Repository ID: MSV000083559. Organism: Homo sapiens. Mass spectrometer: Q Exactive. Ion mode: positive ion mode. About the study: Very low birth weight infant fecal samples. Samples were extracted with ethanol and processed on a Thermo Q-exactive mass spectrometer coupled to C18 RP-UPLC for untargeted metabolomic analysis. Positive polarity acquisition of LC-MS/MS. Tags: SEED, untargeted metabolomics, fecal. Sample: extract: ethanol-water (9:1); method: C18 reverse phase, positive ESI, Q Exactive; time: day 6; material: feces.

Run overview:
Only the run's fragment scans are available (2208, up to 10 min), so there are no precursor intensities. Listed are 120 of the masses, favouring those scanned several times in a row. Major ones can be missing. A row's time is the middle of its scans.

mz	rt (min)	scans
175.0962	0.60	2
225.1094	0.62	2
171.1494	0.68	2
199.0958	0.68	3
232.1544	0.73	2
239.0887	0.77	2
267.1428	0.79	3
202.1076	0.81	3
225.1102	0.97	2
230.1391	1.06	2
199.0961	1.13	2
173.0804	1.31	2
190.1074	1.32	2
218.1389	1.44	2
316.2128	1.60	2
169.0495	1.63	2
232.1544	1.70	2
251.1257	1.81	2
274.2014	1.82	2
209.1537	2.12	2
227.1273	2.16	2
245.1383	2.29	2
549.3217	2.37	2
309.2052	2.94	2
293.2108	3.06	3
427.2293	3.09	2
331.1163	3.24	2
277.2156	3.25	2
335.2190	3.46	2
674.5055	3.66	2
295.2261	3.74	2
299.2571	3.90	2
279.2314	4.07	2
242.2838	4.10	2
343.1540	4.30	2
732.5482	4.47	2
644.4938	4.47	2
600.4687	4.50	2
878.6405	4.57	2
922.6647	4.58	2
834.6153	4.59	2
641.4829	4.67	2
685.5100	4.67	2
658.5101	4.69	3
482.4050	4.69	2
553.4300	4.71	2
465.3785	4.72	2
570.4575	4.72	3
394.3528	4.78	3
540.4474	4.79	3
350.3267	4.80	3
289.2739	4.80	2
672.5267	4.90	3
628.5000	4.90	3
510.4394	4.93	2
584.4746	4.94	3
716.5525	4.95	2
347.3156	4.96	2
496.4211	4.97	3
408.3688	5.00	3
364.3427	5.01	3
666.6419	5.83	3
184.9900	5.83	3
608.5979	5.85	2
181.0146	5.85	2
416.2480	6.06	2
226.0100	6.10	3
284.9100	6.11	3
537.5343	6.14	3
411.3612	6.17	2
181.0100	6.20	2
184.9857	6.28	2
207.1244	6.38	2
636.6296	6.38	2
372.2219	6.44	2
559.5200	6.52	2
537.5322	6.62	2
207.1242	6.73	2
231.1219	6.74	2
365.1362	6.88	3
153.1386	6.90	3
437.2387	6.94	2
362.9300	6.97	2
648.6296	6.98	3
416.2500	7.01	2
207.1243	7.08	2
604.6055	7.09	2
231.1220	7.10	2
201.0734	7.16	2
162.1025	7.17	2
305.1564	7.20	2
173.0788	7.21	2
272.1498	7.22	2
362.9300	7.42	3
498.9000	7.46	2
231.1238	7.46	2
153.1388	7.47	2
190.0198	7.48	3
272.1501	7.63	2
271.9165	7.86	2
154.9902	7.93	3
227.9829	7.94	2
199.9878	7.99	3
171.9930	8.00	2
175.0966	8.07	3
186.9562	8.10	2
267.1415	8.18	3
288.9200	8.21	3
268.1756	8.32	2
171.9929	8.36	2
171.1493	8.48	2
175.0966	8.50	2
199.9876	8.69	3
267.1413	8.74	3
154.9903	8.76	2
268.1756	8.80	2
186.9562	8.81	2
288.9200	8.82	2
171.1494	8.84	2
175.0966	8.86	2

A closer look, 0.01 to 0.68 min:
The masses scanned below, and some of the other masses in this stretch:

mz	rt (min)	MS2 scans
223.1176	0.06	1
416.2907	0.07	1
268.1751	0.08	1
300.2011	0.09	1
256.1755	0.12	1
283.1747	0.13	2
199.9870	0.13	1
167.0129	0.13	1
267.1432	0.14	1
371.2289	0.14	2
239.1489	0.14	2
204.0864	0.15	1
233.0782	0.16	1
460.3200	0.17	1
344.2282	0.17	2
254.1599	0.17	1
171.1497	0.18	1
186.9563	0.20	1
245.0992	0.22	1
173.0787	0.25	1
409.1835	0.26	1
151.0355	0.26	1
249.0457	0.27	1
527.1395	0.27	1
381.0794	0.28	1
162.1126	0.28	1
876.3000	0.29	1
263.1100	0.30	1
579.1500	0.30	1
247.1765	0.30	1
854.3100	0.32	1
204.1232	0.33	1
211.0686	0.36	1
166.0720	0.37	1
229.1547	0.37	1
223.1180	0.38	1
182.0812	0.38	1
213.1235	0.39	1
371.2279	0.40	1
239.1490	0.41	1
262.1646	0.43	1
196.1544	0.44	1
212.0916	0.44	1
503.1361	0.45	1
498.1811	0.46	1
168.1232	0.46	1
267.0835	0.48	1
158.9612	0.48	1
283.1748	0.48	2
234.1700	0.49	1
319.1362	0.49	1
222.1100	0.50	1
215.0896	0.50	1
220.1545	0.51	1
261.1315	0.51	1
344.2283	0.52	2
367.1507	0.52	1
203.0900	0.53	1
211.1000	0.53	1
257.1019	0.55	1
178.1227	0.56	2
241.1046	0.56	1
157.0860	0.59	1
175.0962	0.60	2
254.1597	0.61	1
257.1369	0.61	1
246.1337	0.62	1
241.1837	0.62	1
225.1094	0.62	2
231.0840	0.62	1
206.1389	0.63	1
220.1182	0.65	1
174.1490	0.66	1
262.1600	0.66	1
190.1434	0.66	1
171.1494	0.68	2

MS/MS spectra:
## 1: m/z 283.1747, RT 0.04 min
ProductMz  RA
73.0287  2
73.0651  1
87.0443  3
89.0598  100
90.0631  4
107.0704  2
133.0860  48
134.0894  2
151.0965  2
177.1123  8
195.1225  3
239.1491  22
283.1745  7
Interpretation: [M+H]+, C12H26O7, OCCOCCOCCOCCOCCOCCO, Hexaethylene glycol [level 2].
Fragment ions: 87.0443 C4H7O2+; 89.0598 C4H9O2+ (loss of C8H18O5); 151.0965 C6H15O4+ (loss of C6H12O3); 177.1123 C8H17O4+ (loss of C4H10O3); 195.1225 C8H19O5+ (loss of C4H8O2); 239.1491 C10H23O6+ (loss of C2H4O); 283.1745 C12H27O7+ (precursor)

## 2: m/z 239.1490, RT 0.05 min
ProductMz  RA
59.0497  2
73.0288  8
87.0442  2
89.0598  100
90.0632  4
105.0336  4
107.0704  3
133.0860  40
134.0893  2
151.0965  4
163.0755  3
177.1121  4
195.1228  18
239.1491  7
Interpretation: The ion is C10H23O6+. May be an in-source fragment. Confidence 1.00.
Fragment ions: 73.0288 C3H5O2+; 89.0598 C4H9O2+ (loss of C6H14O4); 177.1121 C8H17O4+ (loss of C2H6O2); 195.1228 C8H19O5+ (loss of C2H4O); 239.1491 C10H23O6+ (precursor)

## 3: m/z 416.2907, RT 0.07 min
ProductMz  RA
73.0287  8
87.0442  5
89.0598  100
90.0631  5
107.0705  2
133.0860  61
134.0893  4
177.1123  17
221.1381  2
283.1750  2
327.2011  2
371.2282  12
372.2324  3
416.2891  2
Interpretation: Fragments with one fitting formula: 89.0598 C4H9O2+, 73.0287 C3H5O2+.

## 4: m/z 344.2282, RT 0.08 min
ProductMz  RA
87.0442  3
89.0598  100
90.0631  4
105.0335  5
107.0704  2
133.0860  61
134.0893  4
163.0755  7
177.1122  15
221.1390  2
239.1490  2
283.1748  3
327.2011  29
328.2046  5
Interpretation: heptaethylene glycol, OCCOCCOCCOCCOCCOCCOCCO; C14H30O8, [M+NH4]+. No standard was run. Confidence 0.96. Class: Organooxygen compounds.
Fragment ions: 89.0598 C4H9O2+; 105.0335 C7H5O+; 163.0755 C10H11O2+; 177.1122 C8H17O4+; 327.2011 C14H31O8+ (loss of NH3)
Chance of each structure for C14H30O8 [M+NH4]+: heptaethylene glycol, OCCOCCOCCOCCOCCOCCOCCO 96%; not listed 4%

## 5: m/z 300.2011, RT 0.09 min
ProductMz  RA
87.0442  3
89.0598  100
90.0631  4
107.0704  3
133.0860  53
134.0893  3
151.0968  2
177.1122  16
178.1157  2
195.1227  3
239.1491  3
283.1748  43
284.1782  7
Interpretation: Hexaethylene glycol, OCCOCCOCCOCCOCCOCCO; C12H26O7, [M+NH4]+. No standard was run. Confidence 0.94. Class: Organooxygen compounds.
Fragment ions: 89.0598 C4H9O2+; 283.1748 C12H27O7+ (loss of NH3)
Chance of each structure for C12H26O7 [M+NH4]+: Hexaethylene glycol, OCCOCCOCCOCCOCCOCCO 94%; not listed 6%

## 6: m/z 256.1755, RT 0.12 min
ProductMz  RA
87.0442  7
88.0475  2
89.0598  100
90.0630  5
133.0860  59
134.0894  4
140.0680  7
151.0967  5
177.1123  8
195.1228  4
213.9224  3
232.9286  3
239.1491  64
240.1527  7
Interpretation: pentaethylene glycol, OCCOCCOCCOCCOCCO; C10H22O6, [M+NH4]+. No standard was run. Confidence 0.90.
Fragment ions: 87.0442 C4H7O2+; 89.0598 C4H9O2+; 151.0967 C6H15O4+ (loss of C4H11NO2); 177.1123 C8H17O4+; 239.1491 C10H23O6+ (loss of NH3)
Chance of each structure for C10H22O6 [M+NH4]+: pentaethylene glycol, OCCOCCOCCOCCOCCO 90%; not listed 10%

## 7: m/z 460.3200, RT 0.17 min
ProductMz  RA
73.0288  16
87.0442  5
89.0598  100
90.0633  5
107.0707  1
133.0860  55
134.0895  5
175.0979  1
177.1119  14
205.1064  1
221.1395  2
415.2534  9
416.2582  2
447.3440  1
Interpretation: Fragments with one fitting formula: 89.0598 C4H9O2+, 87.0442 C4H7O2+, 73.0288 C3H5O2+.

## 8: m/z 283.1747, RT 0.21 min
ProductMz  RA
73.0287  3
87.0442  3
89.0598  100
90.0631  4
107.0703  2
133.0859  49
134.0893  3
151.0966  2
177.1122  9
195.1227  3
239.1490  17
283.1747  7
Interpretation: C12H26O7, seen as [M+H]+. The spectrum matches Hexaethylene glycol, OCCOCCOCCOCCOCCOCCO (MSI level 2).
Fragment ions: 87.0442 C4H7O2+; 89.0598 C4H9O2+ (loss of C8H18O5); 151.0966 C6H15O4+ (loss of C6H12O3); 177.1122 C8H17O4+ (loss of C4H10O3); 195.1227 C8H19O5+ (loss of C4H8O2); 239.1490 C10H23O6+ (loss of C2H4O); 283.1747 C12H27O7+ (precursor)

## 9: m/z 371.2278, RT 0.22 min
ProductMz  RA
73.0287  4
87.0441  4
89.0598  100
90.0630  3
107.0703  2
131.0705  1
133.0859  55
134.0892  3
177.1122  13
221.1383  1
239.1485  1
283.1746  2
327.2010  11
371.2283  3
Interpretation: Octaethylene glycol, OCCOCCOCCOCCOCCOCCOCCOCCO; C16H34O9, [M+H]+. No standard was run. Confidence 0.92. Class: Organooxygen compounds.
Fragment ions: 87.0441 C4H7O2+; 89.0598 C4H9O2+; 177.1122 C8H17O4+ (loss of C8H18O5); 327.2010 C14H31O8+ (loss of C2H4O); 371.2283 C16H35O9+ (precursor)
Chance of each structure for C16H34O9 [M+H]+: Octaethylene glycol, OCCOCCOCCOCCOCCOCCOCCOCCO 92%; not listed 8%

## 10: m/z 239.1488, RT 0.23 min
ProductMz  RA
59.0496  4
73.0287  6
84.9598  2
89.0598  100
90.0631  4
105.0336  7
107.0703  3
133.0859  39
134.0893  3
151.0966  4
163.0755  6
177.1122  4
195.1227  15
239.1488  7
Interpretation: The ion is C10H23O6+. May be an in-source fragment. Confidence 1.00.
Fragment ions: 73.0287 C3H5O2+; 89.0598 C4H9O2+ (loss of C6H14O4); 105.0336 C7H5O+; 177.1122 C8H17O4+ (loss of C2H6O2); 195.1227 C8H19O5+ (loss of C2H4O); 239.1488 C10H23O6+ (precursor)

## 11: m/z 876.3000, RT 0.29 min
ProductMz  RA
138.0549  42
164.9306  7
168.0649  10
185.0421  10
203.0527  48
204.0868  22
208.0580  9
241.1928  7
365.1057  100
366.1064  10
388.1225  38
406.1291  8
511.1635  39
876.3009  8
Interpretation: C32H55NNaO25+; most likely C32H55NO25 as [M+Na]+. No structure assigned. A better scan would help confirm this. Confidence 0.75.
Fragment ions: 138.0549 C7H8NO2+; 168.0649 C8H10NO3+; 185.0421 C6H10NaO5+; 203.0527 C6H12NaO6+; 204.0868 C8H14NO5+; 208.0580 C8H11NNaO4+; 876.3009 C32H55NNaO25+ (precursor)
Chance of each structure for C32H55NO25 [M+Na]+: Lacto-N-fucopentaose-2, CC(=O)NC1C(OC2C(O)C(CO)OC(OC(C(O)CO)C(O)C(O)C=O)C2O)OC(CO)C(OC2OC(C)C(O)C(O)C2O)C1OC1OC(CO)C(O)C(O)C1O 7%; CC(=O)NC1C(OC2C(O)C(CO)OC(OC3C(CO)OC(OC4OC(C)C(O)C(O)C4O)C(O)C3O)C2O)OC(CO)C(O)C1OC1OC(CO)C(O)C(O)C1O 6%; CC(=O)NC1C(OC2C(O)C(CO)OC(OC3C(C)OC(OC4C(O)C(O)OC(CO)C4O)C(O)C3O)C2O)OC(CO)C(O)C1OC1OC(CO)C(O)C(O)C1O 4%; CC(=O)NC1C(OC2C(O)C(CO)OC(OC3C(CO)OC(O)C(O)C3O)C2O)OC(CO)C(OC2OC(C)C(O)C(O)C2O)C1OC1OC(CO)C(O)C(O)C1O 4%; CC(=O)NC1C(O)OC(CO)C(OC2OC(CO)C(O)C(O)C2O)C1OC1OC(CO)C(OC2OC(COC3OC(C)C(O)C(O)C3O)C(O)C(O)C2O)C(O)C1O 3%; not listed 76%

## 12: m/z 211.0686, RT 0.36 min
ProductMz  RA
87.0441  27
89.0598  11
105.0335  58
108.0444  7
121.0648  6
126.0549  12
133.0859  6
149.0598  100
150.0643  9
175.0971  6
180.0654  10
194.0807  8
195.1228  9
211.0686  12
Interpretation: The ion is C7H12N2NaO4+. This ion alone may not settle the call.

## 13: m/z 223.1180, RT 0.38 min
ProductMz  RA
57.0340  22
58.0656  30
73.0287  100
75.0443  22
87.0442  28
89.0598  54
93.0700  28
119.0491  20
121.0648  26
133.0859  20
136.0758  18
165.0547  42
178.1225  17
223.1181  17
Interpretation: C9H19O6+; most likely C9H18O6 as [M+H]+. No structure assigned. Confidence 0.94.
Fragment ions: 57.0340 C3H5O+ (loss of C6H14O5); 73.0287 C3H5O2+ (loss of C6H14O4); 75.0443 C3H7O2+ (loss of C6H12O4); 87.0442 C4H7O2+ (loss of C5H12O4); 89.0598 C4H9O2+ (loss of C5H10O4); 93.0700 C7H9+; 119.0491 C8H7O+; 121.0648 C8H9O+; 223.1181 C9H19O6+ (precursor)
Chance of each structure for C9H18O6 [M+H]+: 2-[2-[2-(2-hydroxyethoxy)ethoxy]ethoxy]ethyl formate, O=COCCOCCOCCOCCO 52%; not listed 48%

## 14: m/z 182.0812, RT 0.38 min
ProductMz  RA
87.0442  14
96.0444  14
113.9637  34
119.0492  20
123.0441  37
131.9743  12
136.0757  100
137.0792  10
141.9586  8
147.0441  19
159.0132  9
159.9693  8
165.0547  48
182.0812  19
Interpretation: Level 3: C9H11NO3 | [M+H]+ | Tyrosine or isomer | NC(Cc1ccc(O)cc1)C(=O)O.
Fragment ions: 119.0492 C8H7O+ (loss of CH5NO2); 123.0441 C7H7O2+ (loss of C2H5NO); 136.0757 C8H10NO+ (loss of CH2O2); 147.0441 C9H7O2+ (loss of H2O + NH3); 165.0547 C9H9O3+ (loss of NH3); 182.0812 C9H12NO3+ (precursor)

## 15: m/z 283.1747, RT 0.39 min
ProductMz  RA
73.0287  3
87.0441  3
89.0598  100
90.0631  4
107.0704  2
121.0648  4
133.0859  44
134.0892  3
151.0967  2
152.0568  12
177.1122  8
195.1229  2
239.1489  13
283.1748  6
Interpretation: [M+H]+ of Hexaethylene glycol (C12H26O7); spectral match. C(COCCOCCO)OCCOCCOCCO.
Fragment ions: 87.0441 C4H7O2+; 89.0598 C4H9O2+ (loss of C8H18O5); 151.0967 C6H15O4+ (loss of C6H12O3); 177.1122 C8H17O4+ (loss of C4H10O3); 195.1229 C8H19O5+ (loss of C4H8O2); 239.1489 C10H23O6+ (loss of C2H4O); 283.1748 C12H27O7+ (precursor)

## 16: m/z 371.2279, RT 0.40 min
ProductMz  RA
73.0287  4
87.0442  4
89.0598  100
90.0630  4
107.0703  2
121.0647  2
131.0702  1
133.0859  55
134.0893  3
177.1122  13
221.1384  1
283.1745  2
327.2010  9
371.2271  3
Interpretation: Octaethylene glycol, OCCOCCOCCOCCOCCOCCOCCOCCO; C16H34O9, [M+H]+. No standard was run. Confidence 0.92.
Fragment ions: 89.0598 C4H9O2+; 177.1122 C8H17O4+ (loss of C8H18O5); 327.2010 C14H31O8+ (loss of C2H4O); 371.2271 C16H35O9+ (precursor)
Chance of each structure for C16H34O9 [M+H]+: Octaethylene glycol, OCCOCCOCCOCCOCCOCCOCCOCCO 92%; not listed 8%

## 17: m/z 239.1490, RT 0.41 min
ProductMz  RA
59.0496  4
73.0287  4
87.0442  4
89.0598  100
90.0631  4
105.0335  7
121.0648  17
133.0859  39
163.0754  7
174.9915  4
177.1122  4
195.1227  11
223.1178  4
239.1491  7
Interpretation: The ion is C10H23O6+. May be an in-source fragment. Confidence 1.00.
Fragment ions: 59.0496 C3H7O+ (loss of C7H16O5); 73.0287 C3H5O2+; 89.0598 C4H9O2+ (loss of C6H14O4); 105.0335 C7H5O+; 121.0648 C8H9O+; 177.1122 C8H17O4+ (loss of C2H6O2); 195.1227 C8H19O5+ (loss of C2H4O); 239.1491 C10H23O6+ (precursor)

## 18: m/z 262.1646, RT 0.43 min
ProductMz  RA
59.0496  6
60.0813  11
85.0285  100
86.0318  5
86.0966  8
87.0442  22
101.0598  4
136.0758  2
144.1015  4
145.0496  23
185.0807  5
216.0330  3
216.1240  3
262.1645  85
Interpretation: CAR 5:0;O, C12H23NO5, [M+H]+; acylcarnitine by its class-specific fragments.
Fragment ions: 59.0496 C3H7O+; 60.0813 C3H10N+; 85.0285 C4H5O2+ (loss of C8H19NO3); 86.0966 C5H12N+ (loss of C7H12O5); 87.0442 C4H7O2+ (loss of C8H17NO3); 145.0496 C6H9O4+ (loss of C6H15NO); 185.0807 C9H13O4+; 262.1645 C12H24NO5+ (precursor)

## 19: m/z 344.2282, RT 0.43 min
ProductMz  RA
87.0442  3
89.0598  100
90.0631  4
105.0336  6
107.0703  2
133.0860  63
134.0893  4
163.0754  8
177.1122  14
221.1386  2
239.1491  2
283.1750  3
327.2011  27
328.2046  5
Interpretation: heptaethylene glycol, OCCOCCOCCOCCOCCOCCOCCO; C14H30O8, [M+NH4]+. No standard was run. Confidence 0.96.
Fragment ions: 89.0598 C4H9O2+; 105.0336 C7H5O+; 163.0754 C10H11O2+; 177.1122 C8H17O4+; 327.2011 C14H31O8+ (loss of NH3)
Chance of each structure for C14H30O8 [M+NH4]+: heptaethylene glycol, OCCOCCOCCOCCOCCOCCOCCO 96%; not listed 4%

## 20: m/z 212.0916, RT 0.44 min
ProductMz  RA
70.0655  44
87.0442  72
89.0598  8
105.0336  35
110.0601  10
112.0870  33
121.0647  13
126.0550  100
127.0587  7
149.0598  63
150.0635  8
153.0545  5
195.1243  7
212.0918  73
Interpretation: The ion is C10H14NO4+. Confidence 0.99.
Fragment ions: 70.0655 C4H8N+ (loss of C6H6O4); 87.0442 C4H7O2+ (loss of C6H7NO2); 89.0598 C4H9O2+ (loss of C6H5NO2); 105.0336 C7H5O+ (loss of C3H9NO3); 110.0601 C6H8NO+ (loss of C4H6O3); 121.0647 C8H9O+ (loss of C2H5NO3); 126.0550 C6H8NO2+ (loss of C4H6O2); 149.0598 C9H9O2+ (loss of CH5NO2); 153.0545 C8H9O3+ (loss of C2H5NO); 212.0918 C10H14NO4+ (precursor)
Chance of each structure for C10H13NO4 [M+H]+: 4-(3-hydroxy-2-methyl-4-oxo-1-pyridinyl)butanoic acid, Cc1c(O)c(=O)ccn1CCCC(=O)O 27%; not listed 73%

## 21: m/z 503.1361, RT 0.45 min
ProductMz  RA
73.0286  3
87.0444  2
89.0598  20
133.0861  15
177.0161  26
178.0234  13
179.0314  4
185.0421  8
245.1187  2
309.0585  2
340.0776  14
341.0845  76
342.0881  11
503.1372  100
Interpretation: C19H28NaO14+; most likely C19H28O14 as [M+Na]+. No structure assigned. Confidence 0.97.
Fragment ions: 89.0598 C4H9O2+; 177.0161 C7H6NaO4+; 178.0234 C7H7NaO4+•; 179.0314 C7H8NaO4+; 185.0421 C6H10NaO5+; 340.0776 C13H17NaO9+•; 341.0845 C13H18NaO9+ (loss of C6H10O5); 503.1372 C19H28NaO14+ (precursor)
Chance of each structure for C19H28O14 [M+Na]+: COc1cc(O)cc(OC2OC(CO)C(O)C(O)C2O)c1OC1OC(CO)C(O)C(O)C1O (in silico) 11%; COc1c(OC2OC(CO)C(O)C(O)C2O)ccc(OC2OC(CO)C(O)C(O)C2O)c1O (in silico) 4%; COc1cc(OC2OC(CO)C(O)C(O)C2O)cc(O)c1OC1OC(CO)C(O)C(O)C1O (in silico) 4%; not listed 81%

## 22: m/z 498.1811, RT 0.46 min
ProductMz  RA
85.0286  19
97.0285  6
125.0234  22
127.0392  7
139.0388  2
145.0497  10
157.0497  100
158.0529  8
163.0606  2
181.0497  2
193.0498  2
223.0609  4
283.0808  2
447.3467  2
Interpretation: Comes out with scan 21, and the two masses fit one molecule, C19H28O14, as [M+Na]+ there and [M+NH4]+ here. So this ion is probably C19H32NO14+.
Fragment ions: 85.0286 C4H5O2+; 97.0285 C5H5O2+; 127.0392 C6H7O3+; 139.0388 C7H7O3+; 145.0497 C6H9O4+; 157.0497 C7H9O4+; 163.0606 C6H11O5+; 181.0497 C9H9O4+; 223.0609 C11H11O5+

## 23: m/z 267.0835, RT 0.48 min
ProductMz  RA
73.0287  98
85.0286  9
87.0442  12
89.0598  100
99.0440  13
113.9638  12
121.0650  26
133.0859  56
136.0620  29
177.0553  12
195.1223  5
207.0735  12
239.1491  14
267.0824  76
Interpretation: Ion formula probably C11H16NaO6+. A better scan would help confirm this. Confidence 0.74.
Fragment ions: 73.0287 C3H5O2+ (loss of C8H11NaO4); 85.0286 C4H5O2+ (loss of C7H11NaO4); 87.0442 C4H7O2+ (loss of C7H9NaO4); 89.0598 C4H9O2+ (loss of C7H7NaO4); 99.0440 C5H7O2+ (loss of C6H9NaO4); 121.0650 C8H9O+ (loss of C3H7NaO5); 177.0553 C10H9O3+; 267.0824 C11H16NaO6+ (precursor)

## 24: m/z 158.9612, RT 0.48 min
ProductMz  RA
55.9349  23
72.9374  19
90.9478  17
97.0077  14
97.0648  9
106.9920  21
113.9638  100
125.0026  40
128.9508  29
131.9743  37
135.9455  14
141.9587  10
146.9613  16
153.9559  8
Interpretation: Reads as inorganic or metal-containing ion. Confidence 0.80.

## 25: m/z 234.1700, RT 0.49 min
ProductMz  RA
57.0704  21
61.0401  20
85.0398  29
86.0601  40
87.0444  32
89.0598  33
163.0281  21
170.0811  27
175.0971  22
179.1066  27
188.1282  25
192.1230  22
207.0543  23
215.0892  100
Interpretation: Ion formula probably C11H24NO4+. A better scan would help confirm this.

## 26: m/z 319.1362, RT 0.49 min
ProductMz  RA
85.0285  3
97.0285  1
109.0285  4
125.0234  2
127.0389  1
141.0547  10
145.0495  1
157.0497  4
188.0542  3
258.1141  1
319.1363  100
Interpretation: Fragments with one fitting formula: 85.0285 C4H5O2+. Ranked ion formulas (unconfirmed): C12H24NaO8+, score 0.25.

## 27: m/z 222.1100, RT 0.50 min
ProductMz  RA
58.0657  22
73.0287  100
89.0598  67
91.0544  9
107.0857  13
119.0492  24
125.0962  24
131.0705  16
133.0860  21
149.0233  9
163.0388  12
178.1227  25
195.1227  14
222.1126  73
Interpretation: C12H16NO3+; most likely C12H15NO3 as [M+H]+. No structure assigned. Confidence 0.83.
Fragment ions: 58.0657 C3H8N+ (loss of C9H8O3); 73.0287 C3H5O2+ (loss of C9H11NO); 91.0544 C7H7+ (loss of C5H9NO3); 107.0857 C8H11+ (loss of C4H5NO3); 119.0492 C8H7O+ (loss of C4H9NO2); 125.0962 C8H13O+ (loss of C4H3NO2); 131.0705 C6H11O3+ (loss of C6H5N); 149.0233 C8H5O3+ (loss of C4H11N); 163.0388 C9H7O3+ (loss of C3H9N); 178.1227 C11H16NO+ (loss of CO2); 222.1126 C12H16NO3+ (precursor)

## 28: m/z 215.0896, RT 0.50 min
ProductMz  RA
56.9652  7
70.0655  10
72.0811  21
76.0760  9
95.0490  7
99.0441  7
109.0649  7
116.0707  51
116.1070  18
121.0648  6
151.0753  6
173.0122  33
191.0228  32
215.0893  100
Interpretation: Fragments with one fitting formula: 76.0760 C3H10NO+, 72.0811 C4H10N+, 70.0655 C4H8N+.

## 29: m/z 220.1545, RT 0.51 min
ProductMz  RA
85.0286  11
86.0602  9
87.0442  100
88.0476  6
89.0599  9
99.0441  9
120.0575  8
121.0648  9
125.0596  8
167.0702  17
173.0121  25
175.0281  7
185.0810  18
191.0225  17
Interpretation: C10H22NO4+; most likely C10H18O4 as [M+NH4]+. No structure assigned. Confidence 0.73.
Fragment ions: 85.0286 C4H5O2+; 87.0442 C4H7O2+ (loss of C6H15NO2); 89.0599 C4H9O2+ (loss of C6H13NO2); 99.0441 C5H7O2+; 121.0648 C8H9O+; 125.0596 C7H9O2+

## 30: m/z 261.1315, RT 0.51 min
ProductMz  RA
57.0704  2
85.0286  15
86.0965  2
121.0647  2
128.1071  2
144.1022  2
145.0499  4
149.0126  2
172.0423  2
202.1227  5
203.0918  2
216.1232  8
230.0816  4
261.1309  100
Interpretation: Fragments with one fitting formula: 86.0965 C5H12N+, 85.0286 C4H5O2+, 57.0704 C4H9+.

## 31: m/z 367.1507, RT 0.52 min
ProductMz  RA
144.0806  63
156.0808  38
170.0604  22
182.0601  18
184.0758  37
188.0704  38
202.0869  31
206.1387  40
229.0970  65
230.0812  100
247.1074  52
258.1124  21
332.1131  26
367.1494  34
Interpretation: Precursor loses H2O + NH3 to 332.1131. Ranked ion formulas (unconfirmed): C17H23N2O7+, score 0.78. The first would be C17H22N2O7 as [M+H]+. If C17H23N2O7+: peaks explained: 332.1131 C17H18NO6+, 258.1124 C15H16NO3+, 247.1074 C13H15N2O3+, 230.0812 C13H12NO3+, 229.0970 C13H13N2O2+, 202.0869 C12H12NO2+, 188.0704 C11H10NO2+, 184.0758 C12H10NO+, 182.0601 C12H8NO+, 170.0604 C11H8NO+, 156.0808 C11H10N+, 144.0806 C10H10N+. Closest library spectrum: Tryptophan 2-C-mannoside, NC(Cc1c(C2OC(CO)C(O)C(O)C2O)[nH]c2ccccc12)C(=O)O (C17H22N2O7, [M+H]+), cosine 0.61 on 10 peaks; too weak to name it.

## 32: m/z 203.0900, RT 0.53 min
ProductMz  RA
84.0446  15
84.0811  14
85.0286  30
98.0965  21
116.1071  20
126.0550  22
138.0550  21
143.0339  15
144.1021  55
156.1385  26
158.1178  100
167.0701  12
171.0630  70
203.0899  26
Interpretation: Precursor loses CH4O to 171.0630, 2 H2O to 167.0701. Fragments with one fitting formula: 98.0965 C6H12N+, 85.0286 C4H5O2+, 84.0811 C5H10N+, 84.0446 C4H6NO+.

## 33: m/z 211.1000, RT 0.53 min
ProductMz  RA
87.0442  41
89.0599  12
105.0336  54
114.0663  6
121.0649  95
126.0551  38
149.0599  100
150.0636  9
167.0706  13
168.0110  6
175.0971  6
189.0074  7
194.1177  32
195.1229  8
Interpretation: Fragments with one fitting formula: 89.0599 C4H9O2+.

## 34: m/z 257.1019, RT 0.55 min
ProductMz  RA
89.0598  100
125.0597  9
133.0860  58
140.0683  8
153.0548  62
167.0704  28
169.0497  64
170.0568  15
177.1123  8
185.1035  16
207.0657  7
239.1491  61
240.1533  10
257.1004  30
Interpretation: C12H17O6+; most likely C12H16O6 as [M+H]+. No structure assigned. A better scan would help confirm this. Confidence 0.73.
Fragment ions: 89.0598 C4H9O2+ (loss of C8H8O4); 125.0597 C7H9O2+ (loss of C5H8O4); 153.0548 C8H9O3+ (loss of C4H8O3); 167.0704 C9H11O3+ (loss of C3H6O3); 169.0497 C8H9O4+ (loss of C4H8O2); 170.0568 C8H10O4+•; 207.0657 C11H11O4+; 257.1004 C12H17O6+ (precursor)

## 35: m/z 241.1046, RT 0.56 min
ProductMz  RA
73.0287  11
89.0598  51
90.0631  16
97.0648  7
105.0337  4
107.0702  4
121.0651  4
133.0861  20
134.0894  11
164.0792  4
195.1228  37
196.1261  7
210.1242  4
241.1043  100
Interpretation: Ion formula probably C10H18NaO5+. This ion alone may not settle the call. Confidence 0.63.
Fragment ions: 73.0287 C3H5O2+ (loss of C7H13NaO3); 89.0598 C4H9O2+ (loss of C6H9NaO3); 97.0648 C6H9O+ (loss of C4H9NaO4); 105.0337 C7H5O+; 107.0702 C4H11O3+ (loss of C6H7NaO2); 121.0651 C8H9O+; 241.1043 C10H18NaO5+ (precursor)

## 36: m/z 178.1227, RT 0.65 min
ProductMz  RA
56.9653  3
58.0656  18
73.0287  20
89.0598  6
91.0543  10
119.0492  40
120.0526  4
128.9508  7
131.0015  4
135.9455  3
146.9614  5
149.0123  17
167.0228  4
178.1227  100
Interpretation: C11H16NO+; most likely C11H16NO as [M]+. No structure assigned. Confidence 0.82.
Fragment ions: 58.0656 C3H8N+ (loss of C8H8O); 91.0543 C7H7+ (loss of C4H9NO); 119.0492 C8H7O+ (loss of C3H9N); 178.1227 C11H16NO+ (precursor)
Chance of each structure for C11H16NO [M]+: trimethyl(phenacyl)azanium, C[N+](C)(C)CC(=O)c1ccccc1 51%; not listed 49%

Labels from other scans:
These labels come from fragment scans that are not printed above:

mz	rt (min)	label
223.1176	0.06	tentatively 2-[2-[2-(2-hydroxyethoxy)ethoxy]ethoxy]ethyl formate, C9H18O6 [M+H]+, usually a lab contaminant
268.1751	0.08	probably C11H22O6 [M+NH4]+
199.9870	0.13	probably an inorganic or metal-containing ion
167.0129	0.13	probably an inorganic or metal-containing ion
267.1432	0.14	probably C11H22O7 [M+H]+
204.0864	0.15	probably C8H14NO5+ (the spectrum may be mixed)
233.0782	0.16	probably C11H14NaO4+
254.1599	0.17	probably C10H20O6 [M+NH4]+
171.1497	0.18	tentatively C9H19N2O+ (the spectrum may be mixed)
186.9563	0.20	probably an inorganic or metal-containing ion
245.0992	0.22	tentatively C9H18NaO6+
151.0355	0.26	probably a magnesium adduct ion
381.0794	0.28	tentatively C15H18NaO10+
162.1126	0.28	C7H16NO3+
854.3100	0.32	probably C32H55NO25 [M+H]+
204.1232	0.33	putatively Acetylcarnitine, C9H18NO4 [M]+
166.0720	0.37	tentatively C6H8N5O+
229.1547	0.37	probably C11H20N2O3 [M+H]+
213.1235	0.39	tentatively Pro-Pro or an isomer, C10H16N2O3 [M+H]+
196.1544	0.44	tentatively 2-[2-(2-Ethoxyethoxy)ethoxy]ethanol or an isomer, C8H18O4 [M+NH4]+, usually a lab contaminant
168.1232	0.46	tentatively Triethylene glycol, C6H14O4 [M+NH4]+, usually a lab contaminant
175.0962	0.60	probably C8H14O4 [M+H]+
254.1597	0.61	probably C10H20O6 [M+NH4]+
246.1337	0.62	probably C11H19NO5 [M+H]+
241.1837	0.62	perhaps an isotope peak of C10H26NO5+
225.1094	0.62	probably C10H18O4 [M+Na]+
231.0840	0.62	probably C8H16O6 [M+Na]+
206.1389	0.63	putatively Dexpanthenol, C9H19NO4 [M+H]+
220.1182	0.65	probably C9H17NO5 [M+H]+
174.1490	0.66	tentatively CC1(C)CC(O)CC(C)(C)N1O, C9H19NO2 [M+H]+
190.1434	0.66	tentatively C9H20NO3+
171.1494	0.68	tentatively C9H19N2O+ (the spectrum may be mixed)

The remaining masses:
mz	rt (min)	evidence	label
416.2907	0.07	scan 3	no label
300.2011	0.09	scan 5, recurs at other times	Hexaethylene glycol, C12H26O7 [M+NH4]+, usually a lab contaminant (perhaps background, or a peak's tail)
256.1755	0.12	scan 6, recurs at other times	pentaethylene glycol, C10H22O6 [M+NH4]+, usually a lab contaminant (perhaps background, or a peak's tail)
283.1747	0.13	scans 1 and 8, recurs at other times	putatively Hexaethylene glycol, C12H26O7 [M+H]+, usually a lab contaminant (perhaps background, or a peak's tail)
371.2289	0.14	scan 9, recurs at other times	Octaethylene glycol, C16H34O9 [M+H]+, usually a lab contaminant (perhaps background, or a peak's tail)
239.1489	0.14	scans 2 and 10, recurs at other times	C10H23O6+ (perhaps background, or a peak's tail)
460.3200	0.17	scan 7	no label
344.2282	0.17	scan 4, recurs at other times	heptaethylene glycol, C14H30O8 [M+NH4]+, usually a lab contaminant (perhaps background, or a peak's tail)
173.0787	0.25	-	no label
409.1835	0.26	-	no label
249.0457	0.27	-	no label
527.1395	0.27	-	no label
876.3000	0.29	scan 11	probably C32H55NO25 [M+Na]+
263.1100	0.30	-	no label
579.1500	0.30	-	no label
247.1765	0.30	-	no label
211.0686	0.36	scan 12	probably C7H12N2NaO4+
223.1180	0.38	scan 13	probably C9H18O6 [M+H]+
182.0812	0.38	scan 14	tentatively Tyrosine or an isomer, C9H11NO3 [M+H]+
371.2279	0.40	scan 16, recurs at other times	Octaethylene glycol, C16H34O9 [M+H]+, usually a lab contaminant (perhaps background, or a peak's tail)
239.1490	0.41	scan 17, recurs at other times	C10H23O6+ (perhaps background, or a peak's tail)
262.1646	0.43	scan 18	CAR 5:0;O, C12H23NO5 [M+H]+
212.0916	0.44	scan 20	C10H14NO4+
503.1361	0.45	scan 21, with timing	probably [M+Na]+ of the molecule that gives 498.1811 (C19H28O14)
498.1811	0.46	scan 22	probably C19H28O14 [M+NH4]+
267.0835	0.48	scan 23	tentatively C11H16NaO6+
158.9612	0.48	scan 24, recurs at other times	probably an inorganic or metal-containing ion (perhaps background, or a peak's tail)
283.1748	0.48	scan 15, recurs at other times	putatively Hexaethylene glycol, C12H26O7 [M+H]+, usually a lab contaminant (perhaps background, or a peak's tail)
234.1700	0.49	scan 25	tentatively C11H24NO4+
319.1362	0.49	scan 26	no label
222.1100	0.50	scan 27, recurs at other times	probably C12H15NO3 [M+H]+ (perhaps background, or a peak's tail)
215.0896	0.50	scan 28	no label
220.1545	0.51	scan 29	probably C10H18O4 [M+NH4]+
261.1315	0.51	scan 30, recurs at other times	no label (perhaps background, or a peak's tail)
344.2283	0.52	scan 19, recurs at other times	heptaethylene glycol, C14H30O8 [M+NH4]+, usually a lab contaminant (perhaps background, or a peak's tail)
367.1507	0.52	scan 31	no label
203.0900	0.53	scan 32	no label
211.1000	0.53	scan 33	no label
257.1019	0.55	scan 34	probably C12H16O6 [M+H]+
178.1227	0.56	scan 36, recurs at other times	probably C11H16NO [M]+ (perhaps background, or a peak's tail)
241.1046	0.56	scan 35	tentatively C10H18NaO5+
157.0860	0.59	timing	probably [M+H-H2O]+ of the molecule that gives 175.0962 (C8H14O4)
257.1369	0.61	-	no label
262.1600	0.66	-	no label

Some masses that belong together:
- At 0.46 min, 2 masses probably come from one molecule, C19H28O14: 498.1811 [M+NH4]+ and 503.1361 [M+Na]+.
- At 0.60 min, 2 masses probably come from one molecule, C8H14O4: 175.0962 [M+H]+ and 157.0860 [M+H-H2O]+.